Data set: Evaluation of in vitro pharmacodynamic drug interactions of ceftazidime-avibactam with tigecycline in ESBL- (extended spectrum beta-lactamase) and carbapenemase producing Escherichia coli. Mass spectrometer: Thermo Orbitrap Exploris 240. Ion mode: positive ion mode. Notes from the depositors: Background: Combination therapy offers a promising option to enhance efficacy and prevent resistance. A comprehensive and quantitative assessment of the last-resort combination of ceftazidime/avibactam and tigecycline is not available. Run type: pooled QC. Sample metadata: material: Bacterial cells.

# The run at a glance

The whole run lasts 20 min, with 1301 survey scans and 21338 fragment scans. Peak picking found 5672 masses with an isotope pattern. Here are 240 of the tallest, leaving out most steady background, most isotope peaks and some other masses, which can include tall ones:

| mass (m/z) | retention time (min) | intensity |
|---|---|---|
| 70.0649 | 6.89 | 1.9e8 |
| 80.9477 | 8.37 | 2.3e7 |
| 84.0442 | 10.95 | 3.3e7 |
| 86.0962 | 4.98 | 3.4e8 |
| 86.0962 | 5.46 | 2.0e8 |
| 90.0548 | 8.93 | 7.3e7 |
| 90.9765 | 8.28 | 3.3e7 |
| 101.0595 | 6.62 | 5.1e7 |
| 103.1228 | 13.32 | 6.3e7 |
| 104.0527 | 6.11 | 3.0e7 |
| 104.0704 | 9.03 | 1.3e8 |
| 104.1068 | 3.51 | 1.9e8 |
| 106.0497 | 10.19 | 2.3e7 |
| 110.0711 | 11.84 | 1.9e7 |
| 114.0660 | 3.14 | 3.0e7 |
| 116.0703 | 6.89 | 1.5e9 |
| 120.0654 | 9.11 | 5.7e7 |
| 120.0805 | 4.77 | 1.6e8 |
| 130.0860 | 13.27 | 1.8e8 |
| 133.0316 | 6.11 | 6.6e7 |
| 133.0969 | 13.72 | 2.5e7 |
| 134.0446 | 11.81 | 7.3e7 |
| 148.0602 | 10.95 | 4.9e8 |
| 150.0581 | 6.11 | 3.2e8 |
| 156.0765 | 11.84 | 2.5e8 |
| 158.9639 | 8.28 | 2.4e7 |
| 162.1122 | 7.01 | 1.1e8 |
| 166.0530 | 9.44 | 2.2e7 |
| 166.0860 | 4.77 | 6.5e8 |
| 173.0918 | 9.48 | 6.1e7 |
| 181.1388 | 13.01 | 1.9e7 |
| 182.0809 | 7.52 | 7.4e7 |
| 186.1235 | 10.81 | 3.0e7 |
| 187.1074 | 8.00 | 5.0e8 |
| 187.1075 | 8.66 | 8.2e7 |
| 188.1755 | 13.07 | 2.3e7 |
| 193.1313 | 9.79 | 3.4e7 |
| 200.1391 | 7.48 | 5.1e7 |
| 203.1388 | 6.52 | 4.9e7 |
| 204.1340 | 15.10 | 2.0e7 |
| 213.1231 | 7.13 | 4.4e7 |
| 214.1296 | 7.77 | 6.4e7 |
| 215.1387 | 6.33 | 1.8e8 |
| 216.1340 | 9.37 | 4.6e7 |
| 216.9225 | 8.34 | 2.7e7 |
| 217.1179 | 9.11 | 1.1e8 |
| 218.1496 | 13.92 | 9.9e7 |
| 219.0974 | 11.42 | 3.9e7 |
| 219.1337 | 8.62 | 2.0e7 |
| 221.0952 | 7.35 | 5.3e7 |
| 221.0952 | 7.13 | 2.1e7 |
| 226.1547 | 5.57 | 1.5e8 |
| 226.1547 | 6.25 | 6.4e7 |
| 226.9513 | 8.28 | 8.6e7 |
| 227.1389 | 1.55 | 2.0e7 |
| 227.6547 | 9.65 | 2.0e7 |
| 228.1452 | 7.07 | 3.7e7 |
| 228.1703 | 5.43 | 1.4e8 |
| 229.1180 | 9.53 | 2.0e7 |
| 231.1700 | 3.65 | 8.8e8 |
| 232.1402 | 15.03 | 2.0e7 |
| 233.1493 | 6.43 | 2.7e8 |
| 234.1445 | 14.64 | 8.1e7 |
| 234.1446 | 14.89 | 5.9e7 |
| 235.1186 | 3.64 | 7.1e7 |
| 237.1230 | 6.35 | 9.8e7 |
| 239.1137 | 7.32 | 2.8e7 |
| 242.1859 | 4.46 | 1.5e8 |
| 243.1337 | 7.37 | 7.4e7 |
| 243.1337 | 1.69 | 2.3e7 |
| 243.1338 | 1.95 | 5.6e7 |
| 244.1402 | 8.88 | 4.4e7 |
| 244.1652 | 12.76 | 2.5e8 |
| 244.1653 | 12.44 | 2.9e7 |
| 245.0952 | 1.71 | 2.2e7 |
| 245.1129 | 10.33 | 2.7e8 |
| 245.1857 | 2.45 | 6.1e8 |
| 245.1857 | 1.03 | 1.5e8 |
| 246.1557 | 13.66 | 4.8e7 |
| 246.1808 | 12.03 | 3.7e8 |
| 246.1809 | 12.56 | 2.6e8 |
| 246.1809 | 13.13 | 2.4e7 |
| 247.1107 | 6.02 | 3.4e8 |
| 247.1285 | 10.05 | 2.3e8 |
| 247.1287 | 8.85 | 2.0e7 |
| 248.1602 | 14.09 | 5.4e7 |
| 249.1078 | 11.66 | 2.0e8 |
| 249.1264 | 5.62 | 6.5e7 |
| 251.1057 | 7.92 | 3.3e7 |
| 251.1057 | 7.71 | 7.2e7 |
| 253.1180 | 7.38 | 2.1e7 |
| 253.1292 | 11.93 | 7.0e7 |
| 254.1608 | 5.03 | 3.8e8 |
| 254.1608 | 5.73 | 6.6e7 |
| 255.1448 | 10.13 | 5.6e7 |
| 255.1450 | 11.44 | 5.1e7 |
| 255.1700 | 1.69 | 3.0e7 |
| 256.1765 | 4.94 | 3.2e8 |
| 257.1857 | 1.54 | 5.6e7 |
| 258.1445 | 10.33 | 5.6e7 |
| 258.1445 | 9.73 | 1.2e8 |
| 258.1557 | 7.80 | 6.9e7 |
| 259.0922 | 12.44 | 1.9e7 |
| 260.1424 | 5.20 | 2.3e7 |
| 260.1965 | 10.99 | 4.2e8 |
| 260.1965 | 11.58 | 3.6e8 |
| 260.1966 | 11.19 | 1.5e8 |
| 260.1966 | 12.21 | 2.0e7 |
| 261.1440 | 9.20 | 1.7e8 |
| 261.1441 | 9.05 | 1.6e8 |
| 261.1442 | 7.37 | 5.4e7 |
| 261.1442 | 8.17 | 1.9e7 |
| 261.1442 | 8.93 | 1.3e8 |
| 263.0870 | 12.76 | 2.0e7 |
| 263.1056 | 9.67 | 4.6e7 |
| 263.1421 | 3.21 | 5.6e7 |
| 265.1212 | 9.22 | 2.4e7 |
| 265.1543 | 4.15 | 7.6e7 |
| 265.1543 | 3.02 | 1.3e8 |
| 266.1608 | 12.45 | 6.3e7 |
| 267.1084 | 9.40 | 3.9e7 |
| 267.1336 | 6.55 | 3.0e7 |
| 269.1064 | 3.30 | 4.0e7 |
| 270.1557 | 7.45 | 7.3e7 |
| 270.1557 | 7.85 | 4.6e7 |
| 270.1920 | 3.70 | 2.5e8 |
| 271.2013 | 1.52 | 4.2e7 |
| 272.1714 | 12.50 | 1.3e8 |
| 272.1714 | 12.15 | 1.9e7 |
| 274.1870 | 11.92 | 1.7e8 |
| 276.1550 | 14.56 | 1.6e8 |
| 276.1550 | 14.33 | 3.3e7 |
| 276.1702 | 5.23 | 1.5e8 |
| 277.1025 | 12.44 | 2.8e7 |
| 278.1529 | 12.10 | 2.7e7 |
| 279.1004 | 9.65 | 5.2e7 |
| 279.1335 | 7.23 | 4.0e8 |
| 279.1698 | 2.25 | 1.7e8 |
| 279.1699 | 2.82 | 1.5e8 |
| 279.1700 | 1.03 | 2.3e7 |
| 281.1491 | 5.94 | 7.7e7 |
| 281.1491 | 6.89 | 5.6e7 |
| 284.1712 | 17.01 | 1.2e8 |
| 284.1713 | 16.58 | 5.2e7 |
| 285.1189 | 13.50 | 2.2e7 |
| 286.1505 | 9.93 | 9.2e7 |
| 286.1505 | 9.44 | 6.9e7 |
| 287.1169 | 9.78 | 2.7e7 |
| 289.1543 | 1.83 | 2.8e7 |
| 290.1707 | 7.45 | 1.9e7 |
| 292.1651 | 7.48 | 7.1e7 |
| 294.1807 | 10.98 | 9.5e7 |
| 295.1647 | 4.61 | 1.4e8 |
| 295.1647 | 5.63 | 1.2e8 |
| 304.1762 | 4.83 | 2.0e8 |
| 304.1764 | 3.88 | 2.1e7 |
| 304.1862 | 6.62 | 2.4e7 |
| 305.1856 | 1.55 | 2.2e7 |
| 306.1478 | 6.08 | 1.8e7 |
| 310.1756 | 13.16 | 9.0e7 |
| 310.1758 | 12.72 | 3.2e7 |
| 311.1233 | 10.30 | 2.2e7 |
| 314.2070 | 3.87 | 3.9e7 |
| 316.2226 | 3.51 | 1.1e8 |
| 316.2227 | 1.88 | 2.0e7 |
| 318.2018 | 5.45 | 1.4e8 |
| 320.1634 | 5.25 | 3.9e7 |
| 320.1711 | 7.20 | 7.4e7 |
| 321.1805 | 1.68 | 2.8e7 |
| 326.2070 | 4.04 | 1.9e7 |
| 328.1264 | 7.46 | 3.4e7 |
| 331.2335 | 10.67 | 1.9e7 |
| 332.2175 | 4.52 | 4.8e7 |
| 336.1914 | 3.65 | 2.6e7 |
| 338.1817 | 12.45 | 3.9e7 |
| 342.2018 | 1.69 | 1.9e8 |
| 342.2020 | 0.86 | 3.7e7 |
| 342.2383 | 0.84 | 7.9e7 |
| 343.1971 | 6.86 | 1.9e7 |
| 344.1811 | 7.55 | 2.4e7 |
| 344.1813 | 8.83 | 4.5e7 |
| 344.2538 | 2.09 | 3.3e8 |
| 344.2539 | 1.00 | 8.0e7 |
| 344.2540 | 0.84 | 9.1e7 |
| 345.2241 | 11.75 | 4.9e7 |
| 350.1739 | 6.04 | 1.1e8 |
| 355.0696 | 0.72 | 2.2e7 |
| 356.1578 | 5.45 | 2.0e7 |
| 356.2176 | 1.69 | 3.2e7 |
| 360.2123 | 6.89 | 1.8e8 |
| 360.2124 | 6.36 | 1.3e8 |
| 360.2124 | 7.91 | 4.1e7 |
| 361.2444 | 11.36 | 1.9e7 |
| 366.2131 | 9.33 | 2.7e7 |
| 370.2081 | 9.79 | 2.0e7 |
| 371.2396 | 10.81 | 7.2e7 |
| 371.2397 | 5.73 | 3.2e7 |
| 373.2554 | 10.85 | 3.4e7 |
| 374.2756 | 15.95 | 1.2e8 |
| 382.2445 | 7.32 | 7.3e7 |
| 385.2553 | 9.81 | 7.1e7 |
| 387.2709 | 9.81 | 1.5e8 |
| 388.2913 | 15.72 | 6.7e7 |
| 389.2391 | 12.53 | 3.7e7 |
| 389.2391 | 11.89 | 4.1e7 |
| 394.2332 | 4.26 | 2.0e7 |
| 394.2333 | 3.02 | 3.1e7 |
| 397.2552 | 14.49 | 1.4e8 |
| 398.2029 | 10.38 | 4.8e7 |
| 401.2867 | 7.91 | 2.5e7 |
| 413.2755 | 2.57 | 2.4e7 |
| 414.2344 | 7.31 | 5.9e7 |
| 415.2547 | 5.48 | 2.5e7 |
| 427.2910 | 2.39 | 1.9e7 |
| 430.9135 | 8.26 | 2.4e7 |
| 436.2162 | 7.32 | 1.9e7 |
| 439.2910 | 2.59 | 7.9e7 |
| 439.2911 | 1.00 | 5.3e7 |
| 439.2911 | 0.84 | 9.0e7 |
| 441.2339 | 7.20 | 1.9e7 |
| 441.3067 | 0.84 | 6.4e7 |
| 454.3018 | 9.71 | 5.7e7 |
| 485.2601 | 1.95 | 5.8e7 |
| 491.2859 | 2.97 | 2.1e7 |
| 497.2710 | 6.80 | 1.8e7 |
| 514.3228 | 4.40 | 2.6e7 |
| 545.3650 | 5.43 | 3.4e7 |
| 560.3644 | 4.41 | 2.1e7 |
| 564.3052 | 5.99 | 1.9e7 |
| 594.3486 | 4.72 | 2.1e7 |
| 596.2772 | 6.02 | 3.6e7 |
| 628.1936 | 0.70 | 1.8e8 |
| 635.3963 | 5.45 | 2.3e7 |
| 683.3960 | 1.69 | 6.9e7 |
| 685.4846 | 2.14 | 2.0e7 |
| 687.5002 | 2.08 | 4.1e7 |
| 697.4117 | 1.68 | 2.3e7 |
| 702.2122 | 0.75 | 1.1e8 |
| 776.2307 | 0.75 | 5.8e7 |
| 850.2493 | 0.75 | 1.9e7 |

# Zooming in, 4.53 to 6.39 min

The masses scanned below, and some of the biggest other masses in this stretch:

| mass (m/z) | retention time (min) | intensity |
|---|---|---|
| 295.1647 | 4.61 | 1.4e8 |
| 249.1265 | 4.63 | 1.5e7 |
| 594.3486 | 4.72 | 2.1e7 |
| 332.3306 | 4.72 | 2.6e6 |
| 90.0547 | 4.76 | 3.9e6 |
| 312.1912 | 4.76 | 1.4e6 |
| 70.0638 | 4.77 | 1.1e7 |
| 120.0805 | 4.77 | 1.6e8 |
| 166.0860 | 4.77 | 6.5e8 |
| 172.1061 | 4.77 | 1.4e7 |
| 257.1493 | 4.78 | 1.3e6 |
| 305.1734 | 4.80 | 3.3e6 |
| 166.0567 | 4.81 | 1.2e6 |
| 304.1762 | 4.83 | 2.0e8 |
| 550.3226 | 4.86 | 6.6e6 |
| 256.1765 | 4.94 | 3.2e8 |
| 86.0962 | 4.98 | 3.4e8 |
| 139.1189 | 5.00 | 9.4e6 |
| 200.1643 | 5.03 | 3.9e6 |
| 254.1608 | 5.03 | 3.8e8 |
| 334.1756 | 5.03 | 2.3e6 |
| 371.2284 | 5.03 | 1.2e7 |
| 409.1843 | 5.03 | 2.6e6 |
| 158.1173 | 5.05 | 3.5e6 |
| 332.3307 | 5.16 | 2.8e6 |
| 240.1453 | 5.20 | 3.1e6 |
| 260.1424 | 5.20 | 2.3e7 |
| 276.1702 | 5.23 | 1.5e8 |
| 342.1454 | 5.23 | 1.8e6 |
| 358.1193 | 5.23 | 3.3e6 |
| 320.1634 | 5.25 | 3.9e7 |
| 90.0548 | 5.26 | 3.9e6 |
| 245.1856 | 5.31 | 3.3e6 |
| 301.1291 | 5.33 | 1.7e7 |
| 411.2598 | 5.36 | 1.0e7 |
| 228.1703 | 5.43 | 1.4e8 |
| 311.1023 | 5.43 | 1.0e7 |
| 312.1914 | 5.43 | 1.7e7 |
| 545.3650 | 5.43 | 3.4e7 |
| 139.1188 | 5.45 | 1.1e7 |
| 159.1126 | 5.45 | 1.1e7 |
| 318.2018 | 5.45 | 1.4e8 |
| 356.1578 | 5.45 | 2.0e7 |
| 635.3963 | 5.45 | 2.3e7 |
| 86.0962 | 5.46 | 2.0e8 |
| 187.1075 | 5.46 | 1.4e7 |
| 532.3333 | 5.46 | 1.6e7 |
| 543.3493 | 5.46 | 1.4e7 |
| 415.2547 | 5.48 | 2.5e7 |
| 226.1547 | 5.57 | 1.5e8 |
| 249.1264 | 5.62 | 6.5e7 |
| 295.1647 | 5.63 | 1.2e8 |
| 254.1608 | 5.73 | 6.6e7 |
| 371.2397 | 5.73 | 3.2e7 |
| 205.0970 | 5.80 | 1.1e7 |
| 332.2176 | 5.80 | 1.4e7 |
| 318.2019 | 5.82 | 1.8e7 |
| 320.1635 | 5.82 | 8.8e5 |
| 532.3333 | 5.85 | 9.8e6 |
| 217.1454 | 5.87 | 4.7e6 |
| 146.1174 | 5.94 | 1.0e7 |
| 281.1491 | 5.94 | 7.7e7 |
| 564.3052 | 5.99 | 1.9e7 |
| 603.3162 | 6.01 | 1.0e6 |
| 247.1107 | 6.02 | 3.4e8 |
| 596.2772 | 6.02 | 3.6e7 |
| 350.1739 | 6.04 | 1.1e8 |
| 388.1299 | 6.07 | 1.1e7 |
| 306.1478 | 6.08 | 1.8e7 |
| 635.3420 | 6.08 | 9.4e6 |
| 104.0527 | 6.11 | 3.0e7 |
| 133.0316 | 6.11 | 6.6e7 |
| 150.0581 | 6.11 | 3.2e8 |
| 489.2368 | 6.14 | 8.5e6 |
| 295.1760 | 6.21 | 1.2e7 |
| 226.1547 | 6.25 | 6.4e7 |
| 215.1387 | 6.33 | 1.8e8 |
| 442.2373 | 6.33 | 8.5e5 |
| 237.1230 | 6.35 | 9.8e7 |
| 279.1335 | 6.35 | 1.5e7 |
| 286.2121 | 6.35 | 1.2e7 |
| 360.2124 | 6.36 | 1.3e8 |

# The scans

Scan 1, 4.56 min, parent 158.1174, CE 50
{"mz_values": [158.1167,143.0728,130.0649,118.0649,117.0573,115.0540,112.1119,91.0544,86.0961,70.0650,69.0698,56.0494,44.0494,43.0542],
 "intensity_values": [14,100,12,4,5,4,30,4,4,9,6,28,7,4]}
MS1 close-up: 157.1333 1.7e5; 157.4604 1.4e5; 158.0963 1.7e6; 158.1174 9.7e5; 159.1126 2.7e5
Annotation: Ion C8H16NO2+, likely [M+H]+ of C8H15NO2; structure open. The spectrum may be mixed.

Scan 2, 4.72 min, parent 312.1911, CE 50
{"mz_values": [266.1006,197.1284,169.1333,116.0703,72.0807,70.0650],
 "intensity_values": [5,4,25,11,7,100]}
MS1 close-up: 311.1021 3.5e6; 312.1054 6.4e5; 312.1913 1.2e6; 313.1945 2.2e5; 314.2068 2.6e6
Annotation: Tentatively Pro-Val-Pro, CC(C)C(NC(=O)C1CCCN1)C(=O)N1CCCC1C(=O)O or a related isomer (C15H25N3O4, [M+H]+). Class: Carboxylic acids and derivatives.
Assigned peaks:
- 169.1333: C9H17N2O+ loss of C6H9NO3
- 116.0703: C5H10NO2+ loss of C10H16N2O2
- 72.0807: C4H10N+
- 70.0650: C4H8N+

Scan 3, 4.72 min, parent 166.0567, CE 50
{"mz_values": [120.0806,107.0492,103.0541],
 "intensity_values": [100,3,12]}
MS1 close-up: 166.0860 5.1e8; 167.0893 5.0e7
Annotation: Small ions: 120.0806 C8H10N+, 103.0541 C8H7+. Often a marker: 120.0806 (phenylalanine immonium); isomers are possible. The spectrum may be mixed.

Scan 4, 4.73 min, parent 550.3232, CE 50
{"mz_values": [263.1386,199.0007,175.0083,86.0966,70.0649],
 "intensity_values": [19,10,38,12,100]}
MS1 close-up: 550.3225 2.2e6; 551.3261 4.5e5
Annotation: Small ions: 86.0966 C5H12N+, 70.0649 C4H8N+. Often a marker: 70.0649 (proline immonium); isomers are possible.

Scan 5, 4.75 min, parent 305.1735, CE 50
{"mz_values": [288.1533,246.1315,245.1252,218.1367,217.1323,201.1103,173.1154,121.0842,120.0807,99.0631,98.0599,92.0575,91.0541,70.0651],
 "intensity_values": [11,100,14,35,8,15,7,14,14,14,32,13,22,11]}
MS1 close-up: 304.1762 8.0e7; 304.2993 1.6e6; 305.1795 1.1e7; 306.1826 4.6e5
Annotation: Small ions: 120.0807 C8H10N+, 98.0599 C5H8NO+, 91.0541 C7H7+, 70.0651 C4H8N+. Often a marker: 91.0541 (benzyl or tropylium); isomers are possible. The spectrum may be mixed.

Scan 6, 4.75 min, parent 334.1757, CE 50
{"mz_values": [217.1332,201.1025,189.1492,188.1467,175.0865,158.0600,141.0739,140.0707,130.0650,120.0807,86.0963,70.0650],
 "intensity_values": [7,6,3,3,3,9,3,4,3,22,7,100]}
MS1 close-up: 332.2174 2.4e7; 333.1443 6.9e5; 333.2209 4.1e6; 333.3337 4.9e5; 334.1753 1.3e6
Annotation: Tentatively Pro-Phe-Ala, CC(NC(=O)C(Cc1ccccc1)NC(=O)C1CCCN1)C(=O)O or a related isomer (C17H23N3O4, [M+H]+).
Assigned peaks:
- 217.1332: C13H17N2O+ loss of C4H7NO3
- 201.1025: C12H13N2O+ loss of C5H11NO3
- 158.0600: C10H8NO+ loss of C7H16N2O3
- 120.0807: C8H10N+
- 86.0963: C5H12N+
- 70.0650: C4H8N+

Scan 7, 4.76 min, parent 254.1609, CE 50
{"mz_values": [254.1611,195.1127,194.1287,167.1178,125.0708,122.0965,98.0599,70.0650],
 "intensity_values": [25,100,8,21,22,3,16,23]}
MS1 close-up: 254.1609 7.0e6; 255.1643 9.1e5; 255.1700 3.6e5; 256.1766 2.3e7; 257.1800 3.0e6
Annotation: Tentatively Verpacamide A, NC(N)=NCCCC1NC(=O)C2CCCN2C1=O or a related isomer (C11H19N5O2, [M+H]+). Class: Carboxylic acids and derivatives.
Assigned peaks:
- 254.1611: C11H20N5O2+ (precursor)
- 195.1127: C10H15N2O2+ loss of CH5N3
- 194.1287: C10H16N3O+ loss of CH4N2O
- 167.1178: C9H15N2O+ loss of C2H5N3O
- 125.0708: C6H9N2O+ loss of C5H11N3O
- 98.0599: C5H8NO+ loss of C6H12N4O
- 70.0650: C4H8N+ loss of C7H12N4O2

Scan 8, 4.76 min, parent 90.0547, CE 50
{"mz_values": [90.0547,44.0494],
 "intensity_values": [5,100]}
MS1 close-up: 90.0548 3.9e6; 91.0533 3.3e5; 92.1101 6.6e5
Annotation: [M+H]+ of C3H7NO2; best candidate, uncertain: Alanine, CC(N)C(=O)O. Class: Carboxylic acids and derivatives.
Ranked candidates for C3H7NO2 [M+H]+:
- Alanine, CC(N)C(=O)O: 0.51
- Sarcosine, CNCC(=O)O: 0.13
- something else: 0.36
Assigned peaks:
- 90.0547: C3H8NO2+ (precursor)
- 44.0494: C2H6N+ loss of CH2O2

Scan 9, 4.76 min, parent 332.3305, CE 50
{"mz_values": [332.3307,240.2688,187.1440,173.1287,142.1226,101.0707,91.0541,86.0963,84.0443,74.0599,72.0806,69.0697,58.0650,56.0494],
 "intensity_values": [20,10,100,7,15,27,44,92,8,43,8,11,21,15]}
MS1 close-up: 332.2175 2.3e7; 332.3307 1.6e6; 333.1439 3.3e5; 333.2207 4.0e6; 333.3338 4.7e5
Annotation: Tentative composition C23H42N+. The spectrum may be mixed.

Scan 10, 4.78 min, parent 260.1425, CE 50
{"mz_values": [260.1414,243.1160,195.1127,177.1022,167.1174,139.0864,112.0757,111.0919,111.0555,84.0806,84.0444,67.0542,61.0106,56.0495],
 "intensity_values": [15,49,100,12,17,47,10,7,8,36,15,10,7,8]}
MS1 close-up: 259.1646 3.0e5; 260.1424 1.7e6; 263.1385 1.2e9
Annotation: Ion C11H22N3O2S+, likely [M+H]+ of C11H21N3O2S; structure open.
Assigned peaks:
- 260.1414: C11H22N3O2S+ (precursor)
- 243.1160: C11H19N2O2S+ loss of NH3
- 195.1127: C10H15N2O2+
- 177.1022: C10H13N2O+
- 167.1174: C9H15N2O+ loss of C2H7NOS
- 139.0864: C7H11N2O+ loss of C4H11NOS
- 112.0757: C6H10NO+ loss of C5H12N2OS
- 111.0919: C6H11N2+ loss of C5H11NO2S
- 111.0555: C5H7N2O+ loss of C6H15NOS
- 84.0806: C5H10N+ loss of C6H12N2O2S
- 84.0444: C4H6NO+ loss of C7H16N2OS
- 67.0542: C5H7+ loss of C6H15N3O2S
- 61.0106: C2H5S+ loss of C9H17N3O2
- 56.0495: C3H6N+

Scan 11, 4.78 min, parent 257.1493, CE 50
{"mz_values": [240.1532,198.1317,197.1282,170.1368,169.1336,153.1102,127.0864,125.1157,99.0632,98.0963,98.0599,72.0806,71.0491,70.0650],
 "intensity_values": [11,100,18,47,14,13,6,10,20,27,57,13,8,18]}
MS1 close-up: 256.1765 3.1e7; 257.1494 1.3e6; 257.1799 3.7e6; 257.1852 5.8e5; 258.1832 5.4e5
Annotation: The ion is C12H21N2O4+. This scan alone may not settle the call. Much of the strong signal is not assigned to this ion. The spectrum may be mixed.

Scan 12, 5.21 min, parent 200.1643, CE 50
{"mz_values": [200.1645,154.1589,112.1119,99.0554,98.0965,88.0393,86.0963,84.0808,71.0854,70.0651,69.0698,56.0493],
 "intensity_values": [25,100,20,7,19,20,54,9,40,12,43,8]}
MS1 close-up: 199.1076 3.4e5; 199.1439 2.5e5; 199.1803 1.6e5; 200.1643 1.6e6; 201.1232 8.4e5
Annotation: Ion C11H22NO2+, likely [M+H]+ of C11H21NO2; structure open.
Assigned peaks:
- 200.1645: C11H22NO2+ (precursor)
- 154.1589: C10H20N+ loss of CH2O2
- 112.1119: C7H14N+ loss of C4H8O2
- 98.0965: C6H12N+ loss of C5H10O2
- 88.0393: C3H6NO2+ loss of C8H16
- 86.0963: C5H12N+ loss of C6H10O2
- 84.0808: C5H10N+ loss of C6H12O2
- 71.0854: C5H11+ loss of C6H11NO2
- 70.0651: C4H8N+ loss of C7H14O2
- 69.0698: C5H9+ loss of C6H13NO2
- 56.0493: C3H6N+ loss of C8H16O2

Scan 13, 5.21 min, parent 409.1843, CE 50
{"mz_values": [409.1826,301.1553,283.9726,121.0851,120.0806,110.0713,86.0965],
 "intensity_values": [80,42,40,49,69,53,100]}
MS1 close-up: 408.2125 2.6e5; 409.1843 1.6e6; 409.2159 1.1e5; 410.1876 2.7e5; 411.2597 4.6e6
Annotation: Ion C17H30KN4O5+, likely [M+K]+ of C17H30N4O5; structure open. Another ion of the same compound would help confirm this.
Assigned peaks:
- 409.1826: C17H30KN4O5+ (precursor)
- 301.1553: C17H21N2O3+
- 121.0851: C5H13O3+
- 120.0806: C8H10N+
- 110.0713: C5H8N3+
- 86.0965: C5H12N+

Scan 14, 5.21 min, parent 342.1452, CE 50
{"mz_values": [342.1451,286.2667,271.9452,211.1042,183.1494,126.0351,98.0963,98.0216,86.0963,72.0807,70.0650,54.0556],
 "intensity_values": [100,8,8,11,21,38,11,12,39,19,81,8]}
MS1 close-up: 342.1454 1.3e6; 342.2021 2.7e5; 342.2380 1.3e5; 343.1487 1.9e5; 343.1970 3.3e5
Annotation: Ion C13H25N3NaO4S+, likely [M+Na]+ of C13H25N3O4S; structure open. Another ion of the same compound would help confirm this.
Assigned peaks:
- 342.1451: C13H25N3NaO4S+ (precursor)
- 211.1042: C8H16N2NaO3+ loss of C5H9NOS
- 183.1494: C10H19N2O+ loss of C3H6NNaO3S
- 126.0351: C4H9NNaS+
- 98.0963: C6H12N+
- 98.0216: C2H5NNaO2+
- 86.0963: C5H12N+
- 72.0807: C4H10N+
- 70.0650: C4H8N+

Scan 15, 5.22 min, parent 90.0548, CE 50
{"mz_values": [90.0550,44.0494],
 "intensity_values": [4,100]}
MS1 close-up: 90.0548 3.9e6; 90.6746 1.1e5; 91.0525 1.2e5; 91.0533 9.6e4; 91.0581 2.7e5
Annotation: The ion is C3H8NO2+. Class: Carboxylic acids and derivatives. Possibly formed in the source.
Assigned peaks:
- 90.0550: C3H8NO2+ (precursor)
- 44.0494: C2H6N+ loss of CH2O2

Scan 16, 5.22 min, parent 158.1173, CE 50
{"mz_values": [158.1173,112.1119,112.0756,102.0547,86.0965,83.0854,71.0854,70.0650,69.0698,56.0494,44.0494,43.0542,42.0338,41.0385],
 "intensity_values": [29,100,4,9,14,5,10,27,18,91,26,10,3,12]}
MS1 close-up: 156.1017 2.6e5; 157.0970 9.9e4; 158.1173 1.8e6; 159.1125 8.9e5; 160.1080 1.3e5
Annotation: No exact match. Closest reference: Azepane-2-carboxylic acid, O=C(O)C1CCCCCN1 ([M+H]+ 144.1019), shifted by +14.0157 (+CH2). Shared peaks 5, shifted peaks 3. Ion C8H16NO2+, neutral C8H15NO2. Reads as one more CH2 (methylated form or homolog). The scaffold is a hypothesis.
Assigned peaks:
- 158.1173: C8H16NO2+ (precursor)
- 112.1119: C7H14N+ loss of CH2O2
- 83.0854: C6H11+ loss of C2H5NO2
- 70.0650: C4H8N+ loss of C4H8O2
- 69.0698: C5H9+ loss of C3H7NO2
- 56.0494: C3H6N+ loss of C5H10O2
- 44.0494: C2H6N+ loss of C6H10O2
- 42.0338: C2H4N+ loss of C6H12O2
- 41.0385: C3H5+ loss of C5H11NO2

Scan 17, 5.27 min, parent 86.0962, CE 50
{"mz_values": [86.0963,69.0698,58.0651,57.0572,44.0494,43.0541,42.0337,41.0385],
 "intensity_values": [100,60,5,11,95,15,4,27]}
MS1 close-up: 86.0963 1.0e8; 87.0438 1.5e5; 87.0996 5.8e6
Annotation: The ion is C5H12N+. Possibly formed in the source.
Assigned peaks:
- 86.0963: C5H12N+ (precursor)
- 69.0698: C5H9+ loss of NH3
- 58.0651: C3H8N+ loss of C2H4
- 44.0494: C2H6N+ loss of C3H6
- 43.0541: C3H7+ loss of C2H5N
- 42.0337: C2H4N+ loss of C3H8
- 41.0385: C3H5+ loss of C2H7N

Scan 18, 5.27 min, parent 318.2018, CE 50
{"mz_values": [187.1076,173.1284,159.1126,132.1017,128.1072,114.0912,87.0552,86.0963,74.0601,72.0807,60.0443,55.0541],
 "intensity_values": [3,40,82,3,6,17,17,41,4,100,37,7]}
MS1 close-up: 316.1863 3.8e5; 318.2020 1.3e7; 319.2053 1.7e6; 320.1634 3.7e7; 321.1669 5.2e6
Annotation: Ion C14H28N3O5+, likely [M+H]+ of C14H27N3O5; structure open.
Ranked candidates for C14H27N3O5 [M+H]+:
- Ser-Val-Leu, CC(C)CC(NC(=O)C(NC(=O)C(N)CO)C(C)C)C(=O)O: 0.12
- Ser-Leu-Val, CC(C)CC(NC(=O)C(N)CO)C(=O)NC(C(=O)O)C(C)C: 0.06
- Ser-Val-Ile, CCC(C)C(NC(=O)C(NC(=O)C(N)CO)C(C)C)C(=O)O: 0.04
- something else: 0.78
Assigned peaks:
- 173.1284: C8H17N2O2+ loss of C6H11NO3
- 159.1126: C7H15N2O2+ loss of C7H13NO3
- 128.1072: C7H14NO+ loss of C7H14N2O4
- 114.0912: C6H12NO+
- 87.0552: C3H7N2O+
- 86.0963: C5H12N+
- 74.0601: C3H8NO+
- 72.0807: C4H10N+
- 60.0443: C2H6NO+
- 55.0541: C4H7+

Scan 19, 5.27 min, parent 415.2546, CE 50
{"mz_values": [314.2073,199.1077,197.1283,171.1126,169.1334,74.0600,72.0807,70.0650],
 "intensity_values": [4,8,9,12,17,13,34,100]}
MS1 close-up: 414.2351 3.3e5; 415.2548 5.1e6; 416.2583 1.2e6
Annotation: Ion C19H35N4O6+, likely [M+H]+ of C19H34N4O6; structure open. Class: Polypeptides.
Ranked candidates for C19H34N4O6 [M+H]+:
- CC(C)C(NC(=O)C(NC(=O)C1CCCN1C(=O)C(N)C(C)O)C(C)C)C(=O)O (in silico): 0.21
- something else: 0.79
Assigned peaks:
- 314.2073: C15H28N3O4+ loss of C4H7NO2
- 199.1077: C9H15N2O3+
- 197.1283: C10H17N2O2+
- 171.1126: C8H15N2O2+
- 169.1334: C9H17N2O+
- 74.0600: C3H8NO+
- 72.0807: C4H10N+
- 70.0650: C4H8N+

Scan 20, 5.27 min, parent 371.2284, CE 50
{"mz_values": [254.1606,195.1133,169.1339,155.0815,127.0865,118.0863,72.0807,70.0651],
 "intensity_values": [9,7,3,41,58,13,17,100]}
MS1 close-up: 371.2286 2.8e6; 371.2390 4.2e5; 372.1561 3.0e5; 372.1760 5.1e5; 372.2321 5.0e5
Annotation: Elutes with scan 13, and together they fit one molecule, C17H30N4O5, as [M+K]+ there and [M+H]+ here. The ion is then C17H31N4O5+.
Ranked candidates for C17H30N4O5 [M+H]+:
- CC(C)C(NC(=O)C(NC(=O)C1CCCN1C(=O)CN)C(C)C)C(=O)O (in silico): 0.22
- something else: 0.78
Assigned peaks:
- 195.1133: C10H15N2O2+ loss of C7H16N2O3
- 155.0815: C7H11N2O2+
- 127.0865: C6H11N2O+
- 118.0863: C5H12NO2+
- 72.0807: C4H10N+
- 70.0651: C4H8N+

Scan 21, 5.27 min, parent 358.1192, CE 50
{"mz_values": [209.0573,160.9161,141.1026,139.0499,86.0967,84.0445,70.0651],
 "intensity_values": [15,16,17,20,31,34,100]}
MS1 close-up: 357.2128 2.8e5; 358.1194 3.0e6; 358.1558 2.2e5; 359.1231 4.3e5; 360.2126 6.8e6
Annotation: Elutes with scan 14, and together they fit one molecule, C13H25N3O4S, as [M+Na]+ there and [M+K]+ here. The ion is then C13H25KN3O4S+.
Assigned peaks:
- 209.0573: C9H14KO3+ loss of C4H11N3OS
- 141.1026: C7H13N2O+
- 139.0499: C6H7N2O2+
- 86.0967: C5H12N+
- 84.0445: C4H6NO+
- 70.0651: C4H8N+

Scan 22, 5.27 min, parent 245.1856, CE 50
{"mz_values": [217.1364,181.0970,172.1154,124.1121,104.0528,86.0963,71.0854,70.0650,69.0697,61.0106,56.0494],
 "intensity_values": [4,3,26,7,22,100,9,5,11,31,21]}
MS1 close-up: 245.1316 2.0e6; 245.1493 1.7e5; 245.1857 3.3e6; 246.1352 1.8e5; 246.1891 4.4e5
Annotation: Ion C12H25N2O3+, likely [M+H]+ of C12H24N2O3; structure open. Class: Carboxylic acids and derivatives.
Assigned peaks:
- 124.1121: C8H14N+ loss of C4H11NO3
- 86.0963: C5H12N+ loss of C7H13NO3
- 71.0854: C5H11+ loss of C7H14N2O3
- 70.0650: C4H8N+ loss of C8H17NO3
- 69.0697: C5H9+ loss of C7H16N2O3
- 56.0494: C3H6N+ loss of C9H19NO3

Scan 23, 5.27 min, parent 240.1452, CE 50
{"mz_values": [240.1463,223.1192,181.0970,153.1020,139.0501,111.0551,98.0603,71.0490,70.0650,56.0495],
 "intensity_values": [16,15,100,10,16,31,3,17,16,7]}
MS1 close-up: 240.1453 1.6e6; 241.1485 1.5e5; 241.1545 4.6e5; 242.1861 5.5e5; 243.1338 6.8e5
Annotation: Ion C10H18N5O2+, likely [M+H]+ of C10H17N5O2; structure open.
Assigned peaks:
- 240.1463: C10H18N5O2+ (precursor)
- 223.1192: C10H15N4O2+ loss of NH3
- 181.0970: C9H13N2O2+ loss of CH5N3
- 153.1020: C8H13N2O+ loss of C2H5N3O
- 139.0501: C6H7N2O2+ loss of C4H11N3
- 111.0551: C5H7N2O+ loss of C5H11N3O
- 71.0490: C4H7O+ loss of C6H11N5O
- 70.0650: C4H8N+ loss of C6H10N4O2
- 56.0495: C3H6N+ loss of C7H12N4O2

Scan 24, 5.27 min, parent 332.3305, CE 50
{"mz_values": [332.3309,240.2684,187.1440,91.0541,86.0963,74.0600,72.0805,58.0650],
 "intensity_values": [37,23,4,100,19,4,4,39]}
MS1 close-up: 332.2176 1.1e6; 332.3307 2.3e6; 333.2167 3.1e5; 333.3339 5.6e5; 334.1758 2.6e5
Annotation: The ion is C23H42N+. Class: Benzene and substituted derivatives.
Assigned peaks:
- 332.3309: C23H42N+ (precursor)
- 240.2684: C16H34N+ loss of C7H8
- 91.0541: C7H7+
- 86.0963: C5H12N+
- 72.0805: C4H10N+
- 58.0650: C3H8N+

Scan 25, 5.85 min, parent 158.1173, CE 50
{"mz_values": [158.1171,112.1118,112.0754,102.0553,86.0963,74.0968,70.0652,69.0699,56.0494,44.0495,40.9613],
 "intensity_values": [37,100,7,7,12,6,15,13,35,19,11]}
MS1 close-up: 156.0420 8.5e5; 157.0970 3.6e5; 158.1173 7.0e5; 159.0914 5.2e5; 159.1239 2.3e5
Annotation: Ion C8H16NO2+, likely [M+H]+ of C8H15NO2; structure open. Class: Carboxylic acids and derivatives.
Ranked candidates for C8H15NO2 [M+H]+:
- 2-(ethenylamino)-4-methylpentanoic acid, C=CNC(CC(C)C)C(=O)O: 0.15
- 2-methyl-4-(2-methylpropyl)-1,3-oxazolidin-5-one, CC(C)CC1NC(C)OC1=O: 0.09
- 2-(pentylideneamino)propanoic acid, CCCCC=NC(C)C(=O)O: 0.06
- C=CNC(C(=O)O)C(C)CC (in silico): 0.05
- something else: 0.65
Assigned peaks:
- 158.1171: C8H16NO2+ (precursor)
- 112.1118: C7H14N+ loss of CH2O2
- 112.0754: C6H10NO+ loss of C2H6O
- 102.0553: C4H8NO2+ loss of C4H8
- 86.0963: C5H12N+ loss of C3H4O2
- 74.0968: C4H12N+ loss of C4H4O2
- 70.0652: C4H8N+ loss of C4H8O2
- 69.0699: C5H9+ loss of C3H7NO2
- 56.0494: C3H6N+ loss of C5H10O2
- 44.0495: C2H6N+ loss of C6H10O2

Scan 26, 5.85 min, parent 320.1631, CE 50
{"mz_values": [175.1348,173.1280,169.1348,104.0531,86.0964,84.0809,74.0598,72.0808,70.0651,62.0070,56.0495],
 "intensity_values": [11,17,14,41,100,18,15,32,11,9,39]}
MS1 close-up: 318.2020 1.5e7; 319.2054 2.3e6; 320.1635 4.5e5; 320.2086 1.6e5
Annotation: Ion C13H26N3O4S+, likely [M+H]+ of C13H25N3O4S; structure open. Class: Carboxylic acids and derivatives.
Assigned peaks:
- 175.1348: C12H17N+•
- 173.1280: C8H17N2O2+ loss of C5H9NO2S
- 104.0531: C4H10NS+
- 86.0964: C5H12N+
- 84.0809: C5H10N+
- 74.0598: C3H8NO+
- 72.0808: C4H10N+
- 70.0651: C4H8N+
- 56.0495: C3H6N+

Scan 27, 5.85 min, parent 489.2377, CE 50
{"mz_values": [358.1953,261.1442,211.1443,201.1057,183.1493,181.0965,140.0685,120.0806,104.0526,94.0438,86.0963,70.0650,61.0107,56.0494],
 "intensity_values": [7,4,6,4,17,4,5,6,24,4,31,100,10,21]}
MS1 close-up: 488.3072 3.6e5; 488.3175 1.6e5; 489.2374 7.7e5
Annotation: Ion C21H37N4O7S+, likely [M+H]+ of C21H36N4O7S; structure open. Class: Polypeptides.
Ranked candidates for C21H36N4O7S [M+H]+:
- CCC(C)C(NC(=O)C1CCCN1C(=O)C(N)CCSC)C(=O)NC(CCC(=O)O)C(=O)O (in silico): 0.15
- something else: 0.85
Assigned peaks:
- 358.1953: C20H28N3OS+
- 261.1442: C11H21N2O5+
- 211.1443: C11H19N2O2+
- 183.1493: C10H19N2O+
- 120.0806: C8H10N+
- 104.0526: C4H10NS+
- 86.0963: C5H12N+
- 70.0650: C4H8N+
- 61.0107: C2H5S+
- 56.0494: C3H6N+

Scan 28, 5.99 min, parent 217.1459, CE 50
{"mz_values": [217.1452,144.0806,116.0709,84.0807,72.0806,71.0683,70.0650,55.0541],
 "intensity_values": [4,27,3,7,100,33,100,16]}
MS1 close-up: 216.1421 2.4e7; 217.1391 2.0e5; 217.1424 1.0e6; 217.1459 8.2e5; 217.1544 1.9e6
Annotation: Tentative composition C12H17N4+. The spectrum may be mixed.
Assigned peaks:
- 217.1452: C12H17N4+ (precursor)
- 144.0806: C10H10N+ loss of C2H7N3
- 84.0807: C5H10N+ loss of C7H7N3
- 72.0806: C4H10N+ loss of C8H7N3
- 70.0650: C4H8N+ loss of C8H9N3
- 55.0541: C4H7+ loss of C8H10N4

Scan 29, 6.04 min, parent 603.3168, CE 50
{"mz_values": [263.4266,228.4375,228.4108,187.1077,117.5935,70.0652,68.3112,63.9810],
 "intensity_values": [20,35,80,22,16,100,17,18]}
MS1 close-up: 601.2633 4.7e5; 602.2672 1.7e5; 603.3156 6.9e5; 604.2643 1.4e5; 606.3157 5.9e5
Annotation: Tentative composition C34H43N4O6+. Much of the strong signal is not assigned to this ion.

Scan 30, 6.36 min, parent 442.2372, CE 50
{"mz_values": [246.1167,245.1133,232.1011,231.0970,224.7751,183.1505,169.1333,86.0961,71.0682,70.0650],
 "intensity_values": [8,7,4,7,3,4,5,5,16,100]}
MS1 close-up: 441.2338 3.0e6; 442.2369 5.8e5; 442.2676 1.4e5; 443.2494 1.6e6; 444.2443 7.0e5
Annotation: Ion C20H33N4O7+, likely [M+H]+ of C20H32N4O7; structure open. Class: Polypeptides. The selected precursor is its M+1 isotope peak.

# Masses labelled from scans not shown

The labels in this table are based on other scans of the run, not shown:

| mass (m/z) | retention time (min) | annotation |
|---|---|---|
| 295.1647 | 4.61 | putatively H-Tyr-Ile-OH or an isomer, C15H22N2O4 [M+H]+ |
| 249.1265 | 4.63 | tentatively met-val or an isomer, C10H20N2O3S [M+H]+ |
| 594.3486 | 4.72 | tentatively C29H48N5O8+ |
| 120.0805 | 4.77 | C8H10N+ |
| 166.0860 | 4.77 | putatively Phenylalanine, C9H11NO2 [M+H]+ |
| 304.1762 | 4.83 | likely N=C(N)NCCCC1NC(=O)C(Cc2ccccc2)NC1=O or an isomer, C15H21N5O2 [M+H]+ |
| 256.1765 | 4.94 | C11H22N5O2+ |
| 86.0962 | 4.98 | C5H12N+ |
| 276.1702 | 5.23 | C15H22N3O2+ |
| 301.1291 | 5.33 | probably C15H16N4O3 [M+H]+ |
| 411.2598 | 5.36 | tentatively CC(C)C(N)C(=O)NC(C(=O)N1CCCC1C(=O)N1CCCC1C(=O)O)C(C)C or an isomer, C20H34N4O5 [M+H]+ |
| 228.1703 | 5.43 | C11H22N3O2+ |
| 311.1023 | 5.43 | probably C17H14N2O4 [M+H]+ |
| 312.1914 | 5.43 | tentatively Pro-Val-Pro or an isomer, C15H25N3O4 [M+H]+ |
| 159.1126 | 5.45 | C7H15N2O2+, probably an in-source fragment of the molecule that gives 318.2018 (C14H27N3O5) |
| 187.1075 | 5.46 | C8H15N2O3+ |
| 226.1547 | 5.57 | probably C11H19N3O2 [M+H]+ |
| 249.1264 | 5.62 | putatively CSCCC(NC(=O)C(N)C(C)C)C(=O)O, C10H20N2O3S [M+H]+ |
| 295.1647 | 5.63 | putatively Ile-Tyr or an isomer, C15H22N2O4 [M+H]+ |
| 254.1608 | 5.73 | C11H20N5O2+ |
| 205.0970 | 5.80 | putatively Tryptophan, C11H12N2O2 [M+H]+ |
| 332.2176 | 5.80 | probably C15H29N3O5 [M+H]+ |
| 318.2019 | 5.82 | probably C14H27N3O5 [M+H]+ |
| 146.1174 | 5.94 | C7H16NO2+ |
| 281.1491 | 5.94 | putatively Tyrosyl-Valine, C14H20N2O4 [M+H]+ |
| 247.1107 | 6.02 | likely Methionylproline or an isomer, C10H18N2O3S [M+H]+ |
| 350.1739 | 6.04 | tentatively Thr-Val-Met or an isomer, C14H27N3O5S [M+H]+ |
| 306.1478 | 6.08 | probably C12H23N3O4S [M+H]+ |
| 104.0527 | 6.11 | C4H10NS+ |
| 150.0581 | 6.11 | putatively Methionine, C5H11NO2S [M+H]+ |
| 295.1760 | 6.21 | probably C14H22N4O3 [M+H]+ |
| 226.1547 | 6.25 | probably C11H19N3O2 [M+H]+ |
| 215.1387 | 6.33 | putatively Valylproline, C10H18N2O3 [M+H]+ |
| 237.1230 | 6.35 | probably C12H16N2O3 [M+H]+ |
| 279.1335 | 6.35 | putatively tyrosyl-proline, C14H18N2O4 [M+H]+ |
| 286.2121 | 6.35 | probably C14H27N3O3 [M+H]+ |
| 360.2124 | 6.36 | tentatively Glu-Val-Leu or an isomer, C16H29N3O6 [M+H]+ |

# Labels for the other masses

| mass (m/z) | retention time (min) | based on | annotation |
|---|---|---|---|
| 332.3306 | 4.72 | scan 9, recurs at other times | tentatively C23H42N+ (the spectrum may be mixed) (perhaps background, or a peak's tail) |
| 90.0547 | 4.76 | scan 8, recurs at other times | tentatively Alanine, C3H7NO2 [M+H]+ (perhaps background, or a peak's tail) |
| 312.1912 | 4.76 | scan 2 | tentatively Pro-Val-Pro or an isomer, C15H25N3O4 [M+H]+ |
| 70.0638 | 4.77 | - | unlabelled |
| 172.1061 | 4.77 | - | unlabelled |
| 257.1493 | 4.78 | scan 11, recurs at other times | probably C12H21N2O4+ (the spectrum may be mixed) (perhaps background, or a peak's tail) |
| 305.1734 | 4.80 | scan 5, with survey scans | probably an isotope peak of 304.1762 |
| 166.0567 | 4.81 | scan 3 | unlabelled |
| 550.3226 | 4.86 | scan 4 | unlabelled |
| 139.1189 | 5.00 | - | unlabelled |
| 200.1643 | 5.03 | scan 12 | probably C11H21NO2 [M+H]+ |
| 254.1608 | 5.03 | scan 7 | tentatively Verpacamide A or an isomer, C11H19N5O2 [M+H]+ |
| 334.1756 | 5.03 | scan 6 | tentatively Pro-Phe-Ala or an isomer, C17H23N3O4 [M+H]+ |
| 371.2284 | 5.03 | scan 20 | probably C17H30N4O5 [M+H]+ |
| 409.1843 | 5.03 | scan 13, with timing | probably [M+K]+ of the molecule that gives 371.2284 (C17H30N4O5) |
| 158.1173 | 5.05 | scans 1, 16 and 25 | probably C8H15NO2 [M+H]+ (the spectrum may be mixed) |
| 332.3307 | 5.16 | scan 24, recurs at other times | C23H42N+ (perhaps background, or a peak's tail) |
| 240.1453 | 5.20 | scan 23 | probably C10H17N5O2 [M+H]+ |
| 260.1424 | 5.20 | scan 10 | probably C11H21N3O2S [M+H]+ |
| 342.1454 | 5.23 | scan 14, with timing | probably [M+Na]+ of the molecule that gives 358.1193 (C13H25N3O4S) |
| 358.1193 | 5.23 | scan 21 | probably C13H25N3O4S [M+K]+ |
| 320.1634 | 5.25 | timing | probably [M+H]+ of the molecule that gives 358.1193 (C13H25N3O4S) |
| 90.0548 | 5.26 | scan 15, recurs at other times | C3H8NO2+ (perhaps background, or a peak's tail) |
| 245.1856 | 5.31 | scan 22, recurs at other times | probably C12H24N2O3 [M+H]+ (perhaps background, or a peak's tail) |
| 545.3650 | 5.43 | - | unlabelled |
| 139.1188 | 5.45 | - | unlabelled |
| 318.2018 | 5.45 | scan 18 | probably C14H27N3O5 [M+H]+ |
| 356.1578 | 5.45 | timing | probably [M+K]+ of the molecule that gives 318.2018 (C14H27N3O5) |
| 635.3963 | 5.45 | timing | probably [2M+H]+ of the molecule that gives 318.2018 (C14H27N3O5) |
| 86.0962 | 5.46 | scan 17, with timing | C5H12N+, probably an in-source fragment of the molecule that gives 318.2018 (C14H27N3O5) |
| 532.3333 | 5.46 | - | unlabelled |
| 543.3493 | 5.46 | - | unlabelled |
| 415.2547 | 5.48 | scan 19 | probably C19H34N4O6 [M+H]+ |
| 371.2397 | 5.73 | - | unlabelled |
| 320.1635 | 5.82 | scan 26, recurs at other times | probably C13H25N3O4S [M+H]+ (perhaps background, or a peak's tail) |
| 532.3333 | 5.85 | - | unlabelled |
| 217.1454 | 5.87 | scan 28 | tentatively C12H17N4+ (the spectrum may be mixed) |
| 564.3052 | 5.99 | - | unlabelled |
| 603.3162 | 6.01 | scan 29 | tentatively C34H43N4O6+ (the spectrum may be mixed) |
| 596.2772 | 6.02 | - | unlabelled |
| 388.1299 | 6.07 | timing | probably [M+K]+ of the molecule that gives 350.1739 (tentatively Thr-Val-Met or an isomer) |
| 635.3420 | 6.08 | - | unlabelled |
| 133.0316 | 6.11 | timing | probably [M+H-NH3]+ of the molecule that gives 150.0581 (putatively Methionine) |
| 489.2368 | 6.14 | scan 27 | probably C21H36N4O7S [M+H]+ |
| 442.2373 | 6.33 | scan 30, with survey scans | probably an isotope peak of 441.2339 |

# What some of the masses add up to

- At 5.03 min, 2 masses probably come from one molecule, C17H30N4O5: 371.2284 [M+H]+ and 409.1843 [M+K]+.
- At 5.23 min, 3 masses probably come from one molecule, C13H25N3O4S: 358.1193 [M+K]+, 320.1634 [M+H]+ and 342.1454 [M+Na]+.
- At 5.45 min, 5 masses probably come from one molecule, C14H27N3O5: 318.2018 [M+H]+, 356.1578 [M+K]+, 635.3963 [2M+H]+, 86.0962 fragment and 159.1126 fragment.
- At 6.04 min, 2 masses probably come from one molecule, tentatively Thr-Val-Met or an isomer (C14H27N3O5S): 350.1739 [M+H]+ and 388.1299 [M+K]+.
- At 6.11 min, 2 masses probably come from one molecule, putatively Methionine (C5H11NO2S): 150.0581 [M+H]+ and 133.0316 [M+H-NH3]+.